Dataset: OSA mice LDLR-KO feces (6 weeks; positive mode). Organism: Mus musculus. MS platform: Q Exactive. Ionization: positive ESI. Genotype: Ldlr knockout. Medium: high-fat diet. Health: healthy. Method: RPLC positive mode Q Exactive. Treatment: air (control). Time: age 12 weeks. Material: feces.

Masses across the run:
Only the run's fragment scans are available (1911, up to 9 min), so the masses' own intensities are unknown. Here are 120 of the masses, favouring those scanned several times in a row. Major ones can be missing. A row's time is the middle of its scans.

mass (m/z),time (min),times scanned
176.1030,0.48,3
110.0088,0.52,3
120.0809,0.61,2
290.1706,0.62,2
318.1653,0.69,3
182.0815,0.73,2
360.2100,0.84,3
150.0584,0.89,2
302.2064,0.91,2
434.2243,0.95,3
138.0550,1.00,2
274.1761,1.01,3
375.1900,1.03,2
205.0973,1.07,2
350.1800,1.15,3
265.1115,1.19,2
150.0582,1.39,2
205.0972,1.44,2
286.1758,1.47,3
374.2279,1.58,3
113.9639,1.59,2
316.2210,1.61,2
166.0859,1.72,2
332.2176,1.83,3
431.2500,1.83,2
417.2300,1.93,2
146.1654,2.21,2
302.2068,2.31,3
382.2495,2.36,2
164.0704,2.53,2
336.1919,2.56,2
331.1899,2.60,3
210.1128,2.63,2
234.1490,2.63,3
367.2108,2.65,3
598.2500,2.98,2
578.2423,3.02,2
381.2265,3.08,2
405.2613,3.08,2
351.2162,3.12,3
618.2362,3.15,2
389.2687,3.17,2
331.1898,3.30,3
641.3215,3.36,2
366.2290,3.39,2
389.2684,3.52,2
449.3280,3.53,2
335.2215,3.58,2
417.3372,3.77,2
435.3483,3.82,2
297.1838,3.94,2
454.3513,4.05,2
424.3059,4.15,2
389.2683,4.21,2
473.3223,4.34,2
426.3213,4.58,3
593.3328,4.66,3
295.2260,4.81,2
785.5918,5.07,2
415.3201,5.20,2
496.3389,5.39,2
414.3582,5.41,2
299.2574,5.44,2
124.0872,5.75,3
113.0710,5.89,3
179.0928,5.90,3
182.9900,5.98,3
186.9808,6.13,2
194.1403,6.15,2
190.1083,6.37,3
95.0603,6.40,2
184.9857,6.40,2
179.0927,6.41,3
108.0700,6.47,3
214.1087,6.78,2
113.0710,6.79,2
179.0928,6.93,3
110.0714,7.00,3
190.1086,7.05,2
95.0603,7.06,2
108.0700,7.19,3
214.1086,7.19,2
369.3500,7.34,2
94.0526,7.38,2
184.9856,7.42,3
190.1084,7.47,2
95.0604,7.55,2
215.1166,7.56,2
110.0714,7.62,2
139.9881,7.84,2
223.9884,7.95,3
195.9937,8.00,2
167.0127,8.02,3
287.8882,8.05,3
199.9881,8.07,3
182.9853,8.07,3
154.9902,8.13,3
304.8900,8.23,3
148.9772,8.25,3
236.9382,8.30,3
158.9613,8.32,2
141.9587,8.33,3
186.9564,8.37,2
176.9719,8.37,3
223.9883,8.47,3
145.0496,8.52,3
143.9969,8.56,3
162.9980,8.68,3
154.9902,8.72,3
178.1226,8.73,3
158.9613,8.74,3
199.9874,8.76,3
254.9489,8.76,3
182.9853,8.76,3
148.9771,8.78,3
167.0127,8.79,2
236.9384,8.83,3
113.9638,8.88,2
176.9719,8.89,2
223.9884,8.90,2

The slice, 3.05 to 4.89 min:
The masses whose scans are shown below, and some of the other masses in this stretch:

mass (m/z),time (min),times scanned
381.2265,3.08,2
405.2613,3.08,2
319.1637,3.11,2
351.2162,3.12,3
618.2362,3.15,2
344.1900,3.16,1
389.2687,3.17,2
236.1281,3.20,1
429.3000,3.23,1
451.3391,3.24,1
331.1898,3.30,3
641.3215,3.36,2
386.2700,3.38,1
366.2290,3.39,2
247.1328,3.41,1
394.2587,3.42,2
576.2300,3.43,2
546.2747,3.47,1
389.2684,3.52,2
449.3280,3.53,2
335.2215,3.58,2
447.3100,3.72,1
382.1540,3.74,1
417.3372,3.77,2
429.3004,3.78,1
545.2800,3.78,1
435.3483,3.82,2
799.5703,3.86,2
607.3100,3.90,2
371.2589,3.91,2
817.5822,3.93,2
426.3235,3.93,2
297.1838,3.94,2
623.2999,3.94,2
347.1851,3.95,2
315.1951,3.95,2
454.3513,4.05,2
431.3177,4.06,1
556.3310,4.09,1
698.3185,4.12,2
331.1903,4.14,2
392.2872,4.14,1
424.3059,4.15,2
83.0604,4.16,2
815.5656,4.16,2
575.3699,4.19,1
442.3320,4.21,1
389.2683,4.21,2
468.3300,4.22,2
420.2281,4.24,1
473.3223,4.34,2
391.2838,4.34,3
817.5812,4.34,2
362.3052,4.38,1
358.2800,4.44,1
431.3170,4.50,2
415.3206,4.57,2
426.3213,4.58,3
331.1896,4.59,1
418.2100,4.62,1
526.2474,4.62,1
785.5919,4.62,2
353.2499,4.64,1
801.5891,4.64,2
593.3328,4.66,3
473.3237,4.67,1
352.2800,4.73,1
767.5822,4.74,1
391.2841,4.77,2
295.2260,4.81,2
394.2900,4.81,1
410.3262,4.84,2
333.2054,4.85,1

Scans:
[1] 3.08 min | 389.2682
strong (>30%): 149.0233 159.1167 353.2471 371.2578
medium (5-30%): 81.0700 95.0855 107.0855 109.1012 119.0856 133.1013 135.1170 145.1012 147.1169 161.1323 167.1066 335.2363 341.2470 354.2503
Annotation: Level 3: related to the [M+H]+ ion of 9-acetyl-17-hydroxy-10,14-dimethyl-20-oxahexacyclo[11.9.0.0<2,10>.0<4,9>.0<14, 19>.0<19,21>]docosane, CC(=O)C12CCCCC1CC1C3CC4OC45CC(O)CCC5(C)C3CCC12C, with +O -CH2 (+1.9793 Da). Formula C24H36O4, [M+H]+. The formula is firmer than the structure.
Peak formulas, by exact mass: 371.2578 C24H35O3+ | 353.2471 C24H33O2+ | 335.2363 C24H31O+ | 161.1323 C12H17+ | 159.1167 C12H15+ | 147.1169 C11H15+ | 145.1012 C11H13+ | 135.1170 C10H15+ | 133.1013 C10H13+ | 119.0856 C9H11+ | 109.1012 C8H13+ | 107.0855 C8H11+ | 95.0855 C7H11+ | 81.0700 C6H9+

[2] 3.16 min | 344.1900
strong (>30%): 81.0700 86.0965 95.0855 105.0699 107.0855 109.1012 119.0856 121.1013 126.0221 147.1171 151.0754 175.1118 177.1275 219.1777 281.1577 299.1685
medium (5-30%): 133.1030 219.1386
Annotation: C17H30NO4S+; most likely C17H29NO4S as [M+H]+. No structure assigned.
Peak formulas, by exact mass: 299.1685 C16H27O3S+ | 281.1577 C16H25O2S+ | 219.1777 C12H27OS+ | 219.1386 C14H19O2+ | 177.1275 C12H17O+ | 175.1118 C12H15O+ | 151.0754 C9H11O2+ | 147.1171 C11H15+ | 126.0221 C2H8NO3S+ | 121.1013 C9H13+ | 119.0856 C9H11+ | 109.1012 C8H13+ | 107.0855 C8H11+ | 105.0699 C8H9+ | 95.0855 C7H11+ | 86.0965 C5H12N+ | 81.0700 C6H9+

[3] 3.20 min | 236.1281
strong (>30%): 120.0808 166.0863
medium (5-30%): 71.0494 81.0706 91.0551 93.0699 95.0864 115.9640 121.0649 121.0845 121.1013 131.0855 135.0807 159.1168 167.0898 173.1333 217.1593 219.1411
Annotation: Level 3: C13H17NO3 | [M+H]+ | Phe-C4:0 or isomer | CCCC(=O)NC(Cc1ccccc1)C(=O)O.
Peak formulas, by exact mass: 166.0863 C9H12NO2+ | 159.1168 C12H15+ | 135.0807 C9H11O+ | 131.0855 C10H11+ | 121.1013 C9H13+ | 121.0649 C8H9O+ | 120.0808 C8H10N+ | 95.0864 C7H11+ | 93.0699 C7H9+ | 91.0551 C7H7+ | 81.0706 C6H9+ | 71.0494 C4H7O+

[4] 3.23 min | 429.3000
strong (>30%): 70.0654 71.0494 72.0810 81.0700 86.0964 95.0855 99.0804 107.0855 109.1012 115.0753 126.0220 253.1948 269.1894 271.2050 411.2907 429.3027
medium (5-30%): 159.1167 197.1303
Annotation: Precursor loses H2O to 411.2907. Low-mass fragments fit 159.1167 C12H15+, 109.1012 C8H13+, 107.0855 C8H11+, 95.0855 C7H11+, 86.0964 C5H12N+, 81.0700 C6H9+, 72.0810 C4H10N+, 70.0654 C4H8N+. No confident formula. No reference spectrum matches.

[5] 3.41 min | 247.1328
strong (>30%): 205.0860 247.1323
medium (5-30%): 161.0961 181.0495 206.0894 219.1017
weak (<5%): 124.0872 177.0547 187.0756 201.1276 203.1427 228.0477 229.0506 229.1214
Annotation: The ion is C15H19O3+.
Peak formulas, by exact mass: 247.1323 precursor | 219.1017 C13H15O3+ | 205.0860 C12H13O3+ | 203.1427 C14H19O+ | 161.0961 C11H13O+

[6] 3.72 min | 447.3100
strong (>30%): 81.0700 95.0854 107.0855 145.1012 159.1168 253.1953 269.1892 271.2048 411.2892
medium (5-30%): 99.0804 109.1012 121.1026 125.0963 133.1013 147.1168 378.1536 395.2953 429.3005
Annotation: Ion formula probably C27H43O5+.
Peak formulas, by exact mass: 429.3005 C27H41O4+ | 411.2892 C27H39O3+ | 271.2048 C19H27O+ | 269.1892 C19H25O+ | 253.1953 C19H25+ | 159.1168 C12H15+ | 147.1168 C11H15+ | 145.1012 C11H13+ | 133.1013 C10H13+ | 125.0963 C8H13O+ | 109.1012 C8H13+ | 107.0855 C8H11+ | 99.0804 C6H11O+ | 95.0854 C7H11+ | 81.0700 C6H9+

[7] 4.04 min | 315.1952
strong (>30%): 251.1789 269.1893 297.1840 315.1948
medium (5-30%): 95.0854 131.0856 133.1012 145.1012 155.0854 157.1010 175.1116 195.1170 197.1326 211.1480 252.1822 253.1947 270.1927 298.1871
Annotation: The ion is C20H27O3+. Likely class: Prenol lipids.
Peak formulas, by exact mass: 315.1948 precursor | 297.1840 C20H25O2+ | 269.1893 C19H25O+ | 253.1947 C19H25+ | 251.1789 C19H23+ | 211.1480 C16H19+ | 197.1326 C15H17+ | 195.1170 C15H15+ | 175.1116 C12H15O+ | 157.1010 C12H13+ | 155.0854 C12H11+ | 145.1012 C11H13+ | 133.1012 C10H13+ | 131.0856 C10H11+ | 95.0854 C7H11+

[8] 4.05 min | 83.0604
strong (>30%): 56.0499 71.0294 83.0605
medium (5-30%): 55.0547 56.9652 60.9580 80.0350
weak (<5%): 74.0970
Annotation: C4H7N2+; most likely C4H6N2 as [M+H]+. No structure assigned.
Ranked candidates for C4H6N2 [M+H]+: Fomepizole, Cc1cn[nH]c1: 29% | 4-methylimidazole, Cc1cnc[nH]1: 6% | something else: 65%
Peak formulas, by exact mass: 83.0605 precursor | 56.0499 C3H6N+

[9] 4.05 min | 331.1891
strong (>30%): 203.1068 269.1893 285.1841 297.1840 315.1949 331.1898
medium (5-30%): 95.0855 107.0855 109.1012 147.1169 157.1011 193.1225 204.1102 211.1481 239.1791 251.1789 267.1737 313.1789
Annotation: C20H27O4+; most likely C20H26O4 as [M+H]+. No structure assigned. Likely class: Prenol lipids.
Ranked candidates for C20H26O4 [M+H]+: CC(C(=O)O)c1ccc2c(c1)CCC1C(C)(C(=O)O)CCCC21C: 11% | 15-Hydroxy-7-oxodehydroabietic acid, CC(C)(O)c1ccc2c(c1)C(=O)CC1C(C)(C(=O)O)CCCC21C: 6% | something else: 83%
Peak formulas, by exact mass: 331.1898 precursor | 313.1789 C20H25O3+ | 285.1841 C19H25O2+ | 269.1893 C19H25O+ | 267.1737 C19H23O+ | 251.1789 C19H23+ | 239.1791 C18H23+ | 211.1481 C16H19+ | 203.1068 C13H15O2+ | 193.1225 C12H17O2+ | 157.1011 C12H13+ | 147.1169 C11H15+ | 109.1012 C8H13+ | 107.0855 C8H11+ | 95.0855 C7H11+

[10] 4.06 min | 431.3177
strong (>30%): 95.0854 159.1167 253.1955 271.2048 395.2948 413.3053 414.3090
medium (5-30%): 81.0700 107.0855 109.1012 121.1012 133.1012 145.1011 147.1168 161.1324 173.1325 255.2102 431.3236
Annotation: The ion is C27H43O4+. Likely class: Steroids and steroid derivatives.
Peak formulas, by exact mass: 413.3053 C27H41O3+ | 395.2948 C27H39O2+ | 271.2048 C19H27O+ | 255.2102 C19H27+ | 253.1955 C19H25+ | 173.1325 C13H17+ | 161.1324 C12H17+ | 159.1167 C12H15+ | 147.1168 C11H15+ | 145.1011 C11H13+ | 133.1012 C10H13+ | 121.1012 C9H13+ | 109.1012 C8H13+ | 107.0855 C8H11+ | 95.0854 C7H11+ | 81.0700 C6H9+

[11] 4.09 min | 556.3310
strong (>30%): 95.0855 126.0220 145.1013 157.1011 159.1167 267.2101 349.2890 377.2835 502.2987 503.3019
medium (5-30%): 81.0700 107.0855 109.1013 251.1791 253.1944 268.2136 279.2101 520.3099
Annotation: C29H50NO7S+; most likely C29H49NO7S as [M+H]+. No structure assigned. Likely class: Steroids and steroid derivatives.
Peak formulas, by exact mass: 520.3099 C29H46NO5S+ | 502.2987 C29H44NO4S+ | 377.2835 C27H37O+ | 349.2890 C26H37+ | 279.2101 C21H27+ | 267.2101 C20H27+ | 253.1944 C19H25+ | 251.1791 C19H23+ | 159.1167 C12H15+ | 157.1011 C12H13+ | 145.1013 C11H13+ | 126.0220 C2H8NO3S+ | 109.1013 C8H13+ | 107.0855 C8H11+ | 95.0855 C7H11+ | 81.0700 C6H9+

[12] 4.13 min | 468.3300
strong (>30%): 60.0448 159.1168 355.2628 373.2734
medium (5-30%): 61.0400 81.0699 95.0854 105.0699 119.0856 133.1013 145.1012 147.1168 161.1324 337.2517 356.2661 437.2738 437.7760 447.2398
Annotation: The ion is C26H46NO6+. Likely class: Steroids and steroid derivatives.
Peak formulas, by exact mass: 373.2734 C24H37O3+ | 355.2628 C24H35O2+ | 337.2517 C24H33O+ | 161.1324 C12H17+ | 159.1168 C12H15+ | 147.1168 C11H15+ | 145.1012 C11H13+ | 133.1013 C10H13+ | 119.0856 C9H11+ | 105.0699 C8H9+ | 95.0854 C7H11+ | 81.0699 C6H9+

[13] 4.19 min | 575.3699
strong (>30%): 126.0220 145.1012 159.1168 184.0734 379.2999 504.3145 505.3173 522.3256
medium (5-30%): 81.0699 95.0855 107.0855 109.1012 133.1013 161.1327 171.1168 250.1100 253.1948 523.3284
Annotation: Formula C29H51NO7S ([M+NH4]+), rings plus double bonds: 5. No structure assigned.
Peak formulas, by exact mass: 522.3256 C29H48NO5S+ | 504.3145 C29H46NO4S+ | 253.1948 C19H25+ | 250.1100 C10H20NO4S+ | 171.1168 C13H15+ | 161.1327 C12H17+ | 159.1168 C12H15+ | 145.1012 C11H13+ | 133.1013 C10H13+ | 126.0220 C2H8NO3S+ | 109.1012 C8H13+ | 107.0855 C8H11+ | 95.0855 C7H11+ | 81.0699 C6H9+

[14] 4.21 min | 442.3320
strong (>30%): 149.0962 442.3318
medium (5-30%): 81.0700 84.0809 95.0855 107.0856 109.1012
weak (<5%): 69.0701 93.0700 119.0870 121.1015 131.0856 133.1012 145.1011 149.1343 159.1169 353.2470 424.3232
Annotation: Formula only (level 4): C28H43NO3, [M+H]+.
Peak formulas, by exact mass: 442.3318 precursor | 424.3232 C28H42NO2+ | 353.2470 C24H33O2+ | 159.1169 C12H15+ | 149.0962 C10H13O+ | 145.1011 C11H13+ | 133.1012 C10H13+ | 131.0856 C10H11+ | 121.1015 C9H13+ | 109.1012 C8H13+ | 107.0856 C8H11+ | 95.0855 C7H11+ | 93.0700 C7H9+ | 84.0809 C5H10N+ | 81.0700 C6H9+ | 69.0701 C5H9+

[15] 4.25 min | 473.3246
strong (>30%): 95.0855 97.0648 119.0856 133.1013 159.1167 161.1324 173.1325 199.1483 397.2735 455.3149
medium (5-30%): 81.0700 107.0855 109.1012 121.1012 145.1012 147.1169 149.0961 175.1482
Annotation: The ion is C29H45O5+.
Peak formulas, by exact mass: 455.3149 C29H43O4+ | 397.2735 C26H37O3+ | 199.1483 C15H19+ | 175.1482 C13H19+ | 173.1325 C13H17+ | 161.1324 C12H17+ | 159.1167 C12H15+ | 149.0961 C10H13O+ | 147.1169 C11H15+ | 145.1012 C11H13+ | 133.1013 C10H13+ | 121.1012 C9H13+ | 119.0856 C9H11+ | 109.1012 C8H13+ | 107.0855 C8H11+ | 97.0648 C6H9O+ | 95.0855 C7H11+ | 81.0700 C6H9+

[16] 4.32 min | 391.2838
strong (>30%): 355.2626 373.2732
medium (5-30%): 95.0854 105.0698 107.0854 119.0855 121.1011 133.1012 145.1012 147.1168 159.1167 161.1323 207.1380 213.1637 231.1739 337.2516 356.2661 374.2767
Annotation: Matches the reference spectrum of cholic acid. Formula C24H40O5, ion [M+H-H2O]+, structure CC(CCC(=O)O)C1CCC2C3C(O)CC4CC(O)CCC4(C)C3CC(O)C12C. The isomer Muricholic acid (CC(CCC(=O)O)C1CCC2C3C(O)C(O)C4CC(O)CCC4(C)C3CCC12C) fits about as well. (Lipids and lipid-like molecules / Steroids and steroid derivatives).
Peak formulas, by exact mass: 373.2732 C24H37O3+ | 355.2626 C24H35O2+ | 337.2516 C24H33O+ | 231.1739 C16H23O+ | 213.1637 C16H21+ | 207.1380 C13H19O2+ | 161.1323 C12H17+ | 159.1167 C12H15+ | 147.1168 C11H15+ | 145.1012 C11H13+ | 133.1012 C10H13+ | 121.1011 C9H13+ | 119.0855 C9H11+ | 107.0854 C8H11+ | 105.0698 C8H9+

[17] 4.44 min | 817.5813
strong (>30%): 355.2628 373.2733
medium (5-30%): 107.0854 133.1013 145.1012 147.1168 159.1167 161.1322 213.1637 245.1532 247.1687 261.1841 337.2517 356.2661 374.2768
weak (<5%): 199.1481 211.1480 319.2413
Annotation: The ion is C48H81O10+. Likely class: Steroids and steroid derivatives.
Peak formulas, by exact mass: 373.2733 C24H37O3+ | 355.2628 C24H35O2+ | 337.2517 C24H33O+ | 319.2413 C24H31+ | 261.1841 C17H25O2+ | 247.1687 C16H23O2+ | 245.1532 C16H21O2+ | 213.1637 C16H21+ | 211.1480 C16H19+ | 199.1481 C15H19+ | 161.1322 C12H17+ | 159.1167 C12H15+ | 147.1168 C11H15+ | 145.1012 C11H13+ | 133.1013 C10H13+ | 107.0854 C8H11+

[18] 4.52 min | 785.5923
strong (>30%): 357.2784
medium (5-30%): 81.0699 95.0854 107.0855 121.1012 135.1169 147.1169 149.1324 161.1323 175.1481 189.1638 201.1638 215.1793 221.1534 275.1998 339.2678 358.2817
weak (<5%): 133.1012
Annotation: The ion is C48H81O8+. Likely class: Steroids and steroid derivatives.
Peak formulas, by exact mass: 357.2784 C24H37O2+ | 339.2678 C24H35O+ | 275.1998 C18H27O2+ | 221.1534 C14H21O2+ | 215.1793 C16H23+ | 201.1638 C15H21+ | 189.1638 C14H21+ | 175.1481 C13H19+ | 161.1323 C12H17+ | 149.1324 C11H17+ | 147.1169 C11H15+ | 135.1169 C10H15+ | 133.1012 C10H13+ | 121.1012 C9H13+ | 107.0855 C8H11+ | 95.0854 C7H11+ | 81.0699 C6H9+

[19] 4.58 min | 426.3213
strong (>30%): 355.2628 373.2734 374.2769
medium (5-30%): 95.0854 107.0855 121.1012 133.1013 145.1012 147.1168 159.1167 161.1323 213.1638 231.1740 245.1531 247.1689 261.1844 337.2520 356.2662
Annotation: Level 2: cholic acid | C24H40O5 | [M+NH4]+ | CC(CCC(=O)O)C1CCC2C3C(O)CC4CC(O)CCC4(C)C3CC(O)C12C. Class: Steroids and steroid derivatives.
Peak formulas, by exact mass: 373.2734 C24H37O3+ | 355.2628 C24H35O2+ | 337.2520 C24H33O+ | 213.1638 C16H21+ | 161.1323 C12H17+ | 159.1167 C12H15+ | 147.1168 C11H15+ | 145.1012 C11H13+ | 133.1013 C10H13+ | 121.1012 C9H13+ | 107.0855 C8H11+ | 95.0854 C7H11+

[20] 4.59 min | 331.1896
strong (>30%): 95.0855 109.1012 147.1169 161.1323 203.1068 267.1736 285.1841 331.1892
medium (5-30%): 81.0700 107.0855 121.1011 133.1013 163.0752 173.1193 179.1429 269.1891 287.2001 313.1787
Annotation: C20H27O4+; most likely C20H26O4 as [M+H]+. No structure assigned.
Ranked candidates: C=C1CCC2C(C)(C(=O)O)CCCC2(C)C1C=C1OC(=O)C=C1C as [M+H]+: 6% | CC1C2=CC(=O)OC2=CC2C1CCC1C(C)(C(=O)O)CCCC21C as [M+H]+: 4% | dipteryxic acid, CC1C2=CC(=O)OC2(O)CC2C1CCC1C(C)(C(=O)O)CCCC21C as [M+H-H2O]+: 3% | something else: 87%
Peak formulas, by exact mass: 331.1892 precursor | 313.1787 C20H25O3+ | 287.2001 C19H27O2+ | 285.1841 C19H25O2+ | 269.1891 C19H25O+ | 267.1736 C19H23O+ | 203.1068 C13H15O2+ | 179.1429 C12H19O+ | 163.0752 C10H11O2+ | 161.1323 C12H17+ | 147.1169 C11H15+ | 133.1013 C10H13+ | 121.1011 C9H13+ | 109.1012 C8H13+ | 107.0855 C8H11+ | 95.0855 C7H11+ | 81.0700 C6H9+

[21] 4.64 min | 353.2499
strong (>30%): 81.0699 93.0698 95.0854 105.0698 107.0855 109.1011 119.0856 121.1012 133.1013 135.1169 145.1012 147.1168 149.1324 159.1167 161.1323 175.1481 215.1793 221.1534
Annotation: Ranked ion formulas (unconfirmed): C21H37O2S+, score 0.66. Assuming C21H37O2S+: fragments: 221.1534 C14H21O2+, 215.1793 C16H23+, 175.1481 C13H19+, 161.1323 C12H17+, 159.1167 C12H15+, 149.1324 C11H17+, 147.1168 C11H15+, 145.1012 C11H13+, 135.1169 C10H15+, 133.1013 C10H13+, 121.1012 C9H13+, 119.0856 C9H11+, 109.1011 C8H13+, 107.0855 C8H11+, 105.0698 C8H9+, 95.0854 C7H11+, 93.0698 C7H9+, 81.0699 C6H9+. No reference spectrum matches.

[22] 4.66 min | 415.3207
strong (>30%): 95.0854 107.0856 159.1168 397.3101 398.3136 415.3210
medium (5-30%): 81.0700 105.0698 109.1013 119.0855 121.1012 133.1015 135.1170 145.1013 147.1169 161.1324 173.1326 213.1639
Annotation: The ion is C27H43O3+. Likely class: Steroids and steroid derivatives.
Peak formulas, by exact mass: 415.3210 precursor | 397.3101 C27H41O2+ | 213.1639 C16H21+ | 173.1326 C13H17+ | 161.1324 C12H17+ | 159.1168 C12H15+ | 147.1169 C11H15+ | 145.1013 C11H13+ | 135.1170 C10H15+ | 133.1015 C10H13+ | 121.1012 C9H13+ | 119.0855 C9H11+ | 109.1013 C8H13+ | 107.0856 C8H11+ | 105.0698 C8H9+ | 95.0854 C7H11+ | 81.0700 C6H9+

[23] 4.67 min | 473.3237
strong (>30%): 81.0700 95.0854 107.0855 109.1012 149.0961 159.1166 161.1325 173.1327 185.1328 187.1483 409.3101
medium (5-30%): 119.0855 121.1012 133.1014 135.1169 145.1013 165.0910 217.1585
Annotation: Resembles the [M+H]+ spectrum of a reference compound (C=C(C)C1CCC2(C(=O)O)CCC3(C)C(CCC4C5(C)CCC(=O)C(C)(C)C5C(O)CC43C)C12, m/z 471.3469); the precursor differs by +O -CH2. That gives C29H44O5 ([M+H]+). The link is tentative.
Peak formulas, by exact mass: 409.3101 C28H41O2+ | 217.1585 C15H21O+ | 187.1483 C14H19+ | 185.1328 C14H17+ | 173.1327 C13H17+ | 161.1325 C12H17+ | 159.1166 C12H15+ | 149.0961 C10H13O+ | 145.1013 C11H13+ | 135.1169 C10H15+ | 133.1014 C10H13+ | 121.1012 C9H13+ | 119.0855 C9H11+ | 109.1012 C8H13+ | 107.0855 C8H11+ | 95.0854 C7H11+ | 81.0700 C6H9+

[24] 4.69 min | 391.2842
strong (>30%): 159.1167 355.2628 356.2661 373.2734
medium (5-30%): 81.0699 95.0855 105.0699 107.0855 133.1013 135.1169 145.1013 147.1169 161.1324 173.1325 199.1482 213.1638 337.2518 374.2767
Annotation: The ion is C24H39O4+. Likely class: Steroids and steroid derivatives. May be an in-source fragment.
Peak formulas, by exact mass: 373.2734 C24H37O3+ | 355.2628 C24H35O2+ | 337.2518 C24H33O+ | 213.1638 C16H21+ | 199.1482 C15H19+ | 173.1325 C13H17+ | 161.1324 C12H17+ | 159.1167 C12H15+ | 147.1169 C11H15+ | 145.1013 C11H13+ | 135.1169 C10H15+ | 133.1013 C10H13+ | 107.0855 C8H11+ | 105.0699 C8H9+ | 95.0855 C7H11+ | 81.0699 C6H9+

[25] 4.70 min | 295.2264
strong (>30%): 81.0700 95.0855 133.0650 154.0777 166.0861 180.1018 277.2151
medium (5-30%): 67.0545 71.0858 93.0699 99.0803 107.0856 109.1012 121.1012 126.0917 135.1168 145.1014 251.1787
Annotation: The ion is C18H31O3+.
Peak formulas, by exact mass: 277.2151 C18H29O2+ | 145.1014 C11H13+ | 135.1168 C10H15+ | 133.0650 C9H9O+ | 121.1012 C9H13+ | 109.1012 C8H13+ | 107.0856 C8H11+ | 99.0803 C6H11O+ | 95.0855 C7H11+ | 93.0699 C7H9+ | 81.0700 C6H9+ | 71.0858 C5H11+ | 67.0545 C5H7+

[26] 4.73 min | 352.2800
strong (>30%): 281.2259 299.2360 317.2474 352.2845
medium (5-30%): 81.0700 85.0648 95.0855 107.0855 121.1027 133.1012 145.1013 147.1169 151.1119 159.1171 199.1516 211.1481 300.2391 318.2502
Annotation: Low-mass fragments fit 147.1169 C11H15+, 145.1013 C11H13+, 133.1012 C10H13+, 107.0855 C8H11+, 95.0855 C7H11+, 81.0700 C6H9+. No confident formula. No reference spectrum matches.

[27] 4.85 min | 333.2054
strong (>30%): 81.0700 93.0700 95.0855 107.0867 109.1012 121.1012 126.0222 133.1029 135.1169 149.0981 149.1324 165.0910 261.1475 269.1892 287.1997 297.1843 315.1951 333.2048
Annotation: The ion is C20H29O4+.
Peak formulas, by exact mass: 333.2048 precursor | 315.1951 C20H27O3+ | 297.1843 C20H25O2+ | 287.1997 C19H27O2+ | 269.1892 C19H25O+ | 261.1475 C16H21O3+ | 165.0910 C10H13O2+ | 149.1324 C11H17+ | 135.1169 C10H15+ | 121.1012 C9H13+ | 109.1012 C8H13+ | 95.0855 C7H11+ | 93.0700 C7H9+ | 81.0700 C6H9+

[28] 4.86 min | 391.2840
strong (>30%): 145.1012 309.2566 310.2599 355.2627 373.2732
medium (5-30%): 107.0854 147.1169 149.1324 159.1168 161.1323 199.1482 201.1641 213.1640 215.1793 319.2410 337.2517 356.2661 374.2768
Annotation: [M+H]+ of 12-Ketolithocholic acid (C24H38O4); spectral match. CC(CCC(=O)O)C1CCC2C3CCC4CC(O)CCC4(C)C3CC(=O)C12C. Compound class: Steroids and steroid derivatives.
Peak formulas, by exact mass: 373.2732 C24H37O3+ | 355.2627 C24H35O2+ | 337.2517 C24H33O+ | 319.2410 C24H31+ | 309.2566 C23H33+ | 215.1793 C16H23+ | 213.1640 C16H21+ | 201.1641 C15H21+ | 199.1482 C15H19+ | 161.1323 C12H17+ | 159.1168 C12H15+ | 149.1324 C11H17+ | 147.1169 C11H15+ | 145.1012 C11H13+ | 107.0854 C8H11+

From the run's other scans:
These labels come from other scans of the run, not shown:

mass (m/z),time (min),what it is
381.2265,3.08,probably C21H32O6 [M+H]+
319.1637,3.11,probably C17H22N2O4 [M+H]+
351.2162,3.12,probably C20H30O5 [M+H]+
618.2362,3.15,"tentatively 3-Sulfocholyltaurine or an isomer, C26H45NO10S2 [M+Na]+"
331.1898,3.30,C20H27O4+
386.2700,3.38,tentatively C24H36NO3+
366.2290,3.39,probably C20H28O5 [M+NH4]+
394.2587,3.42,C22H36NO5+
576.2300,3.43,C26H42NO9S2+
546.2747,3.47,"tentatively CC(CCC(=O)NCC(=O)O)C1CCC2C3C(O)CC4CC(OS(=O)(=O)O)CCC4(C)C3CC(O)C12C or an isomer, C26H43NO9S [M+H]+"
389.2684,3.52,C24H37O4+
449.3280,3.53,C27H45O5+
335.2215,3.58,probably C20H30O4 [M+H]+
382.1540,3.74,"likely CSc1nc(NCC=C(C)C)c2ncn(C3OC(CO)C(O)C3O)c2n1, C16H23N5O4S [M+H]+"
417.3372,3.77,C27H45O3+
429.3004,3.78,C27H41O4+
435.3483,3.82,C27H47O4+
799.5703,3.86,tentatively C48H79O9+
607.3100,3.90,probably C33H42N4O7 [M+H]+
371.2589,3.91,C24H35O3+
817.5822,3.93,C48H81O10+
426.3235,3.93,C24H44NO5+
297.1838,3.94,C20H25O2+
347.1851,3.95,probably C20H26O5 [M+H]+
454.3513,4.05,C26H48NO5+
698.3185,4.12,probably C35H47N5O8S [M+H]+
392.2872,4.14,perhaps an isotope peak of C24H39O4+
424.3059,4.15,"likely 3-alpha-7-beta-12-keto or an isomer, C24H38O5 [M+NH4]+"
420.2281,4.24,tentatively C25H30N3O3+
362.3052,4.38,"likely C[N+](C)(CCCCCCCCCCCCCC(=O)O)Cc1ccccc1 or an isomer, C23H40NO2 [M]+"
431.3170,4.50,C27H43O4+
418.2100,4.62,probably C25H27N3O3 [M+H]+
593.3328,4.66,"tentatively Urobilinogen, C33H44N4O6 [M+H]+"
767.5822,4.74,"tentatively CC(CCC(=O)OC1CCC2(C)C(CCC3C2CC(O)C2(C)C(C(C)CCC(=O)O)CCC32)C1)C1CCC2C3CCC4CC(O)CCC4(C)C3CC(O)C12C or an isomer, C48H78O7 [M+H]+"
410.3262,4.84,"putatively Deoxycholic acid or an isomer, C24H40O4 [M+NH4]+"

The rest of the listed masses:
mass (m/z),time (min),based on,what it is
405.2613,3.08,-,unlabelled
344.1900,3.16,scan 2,probably C17H29NO4S [M+H]+
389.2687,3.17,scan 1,probably C24H36O4 [M+H]+
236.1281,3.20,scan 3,"tentatively Phe-C4:0 or an isomer, C13H17NO3 [M+H]+"
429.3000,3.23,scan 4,unlabelled
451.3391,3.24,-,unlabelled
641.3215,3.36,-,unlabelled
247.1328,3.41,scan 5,C15H19O3+
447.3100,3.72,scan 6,tentatively C27H43O5+
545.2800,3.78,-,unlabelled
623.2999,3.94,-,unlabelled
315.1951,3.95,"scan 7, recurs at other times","C20H27O3+ (perhaps background, or a peak's tail)"
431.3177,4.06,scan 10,C27H43O4+
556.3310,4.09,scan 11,probably C29H49NO7S [M+H]+
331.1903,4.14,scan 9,probably C20H26O4 [M+H]+
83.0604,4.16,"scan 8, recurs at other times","probably C4H6N2 [M+H]+ (perhaps background, or a peak's tail)"
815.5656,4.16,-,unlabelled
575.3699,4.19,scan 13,probably C29H51NO7S [M+NH4]+
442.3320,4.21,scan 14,probably C28H43NO3 [M+H]+
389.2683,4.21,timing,probably [M+H-H2O]+ of the molecule that gives 424.3059 (likely 3-alpha-7-beta-12-keto or an isomer)
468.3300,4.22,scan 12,C26H46NO6+
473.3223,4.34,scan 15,C29H45O5+
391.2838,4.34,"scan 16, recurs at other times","putatively cholic acid or an isomer, C24H40O5 [M+H-H2O]+ (perhaps background, or a peak's tail)"
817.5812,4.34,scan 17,C48H81O10+
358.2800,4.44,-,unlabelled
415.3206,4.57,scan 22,C27H43O3+
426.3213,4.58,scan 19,"putatively cholic acid, C24H40O5 [M+NH4]+"
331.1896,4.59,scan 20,probably C20H26O4 [M+H]+
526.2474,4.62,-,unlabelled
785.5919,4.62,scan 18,C48H81O8+
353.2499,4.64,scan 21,unlabelled
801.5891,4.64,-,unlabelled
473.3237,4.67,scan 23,probably C29H44O5 [M+H]+
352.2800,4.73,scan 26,unlabelled
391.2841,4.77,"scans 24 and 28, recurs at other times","putatively 12-Ketolithocholic acid, C24H38O4 [M+H]+ (perhaps background, or a peak's tail)"
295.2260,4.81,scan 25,C18H31O3+
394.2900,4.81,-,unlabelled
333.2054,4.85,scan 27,C20H29O4+

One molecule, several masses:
- At 4.15 min, 2 masses probably come from one molecule, likely 3-alpha-7-beta-12-keto or an isomer (C24H38O5): 424.3059 [M+NH4]+ and 389.2683 [M+H-H2O]+.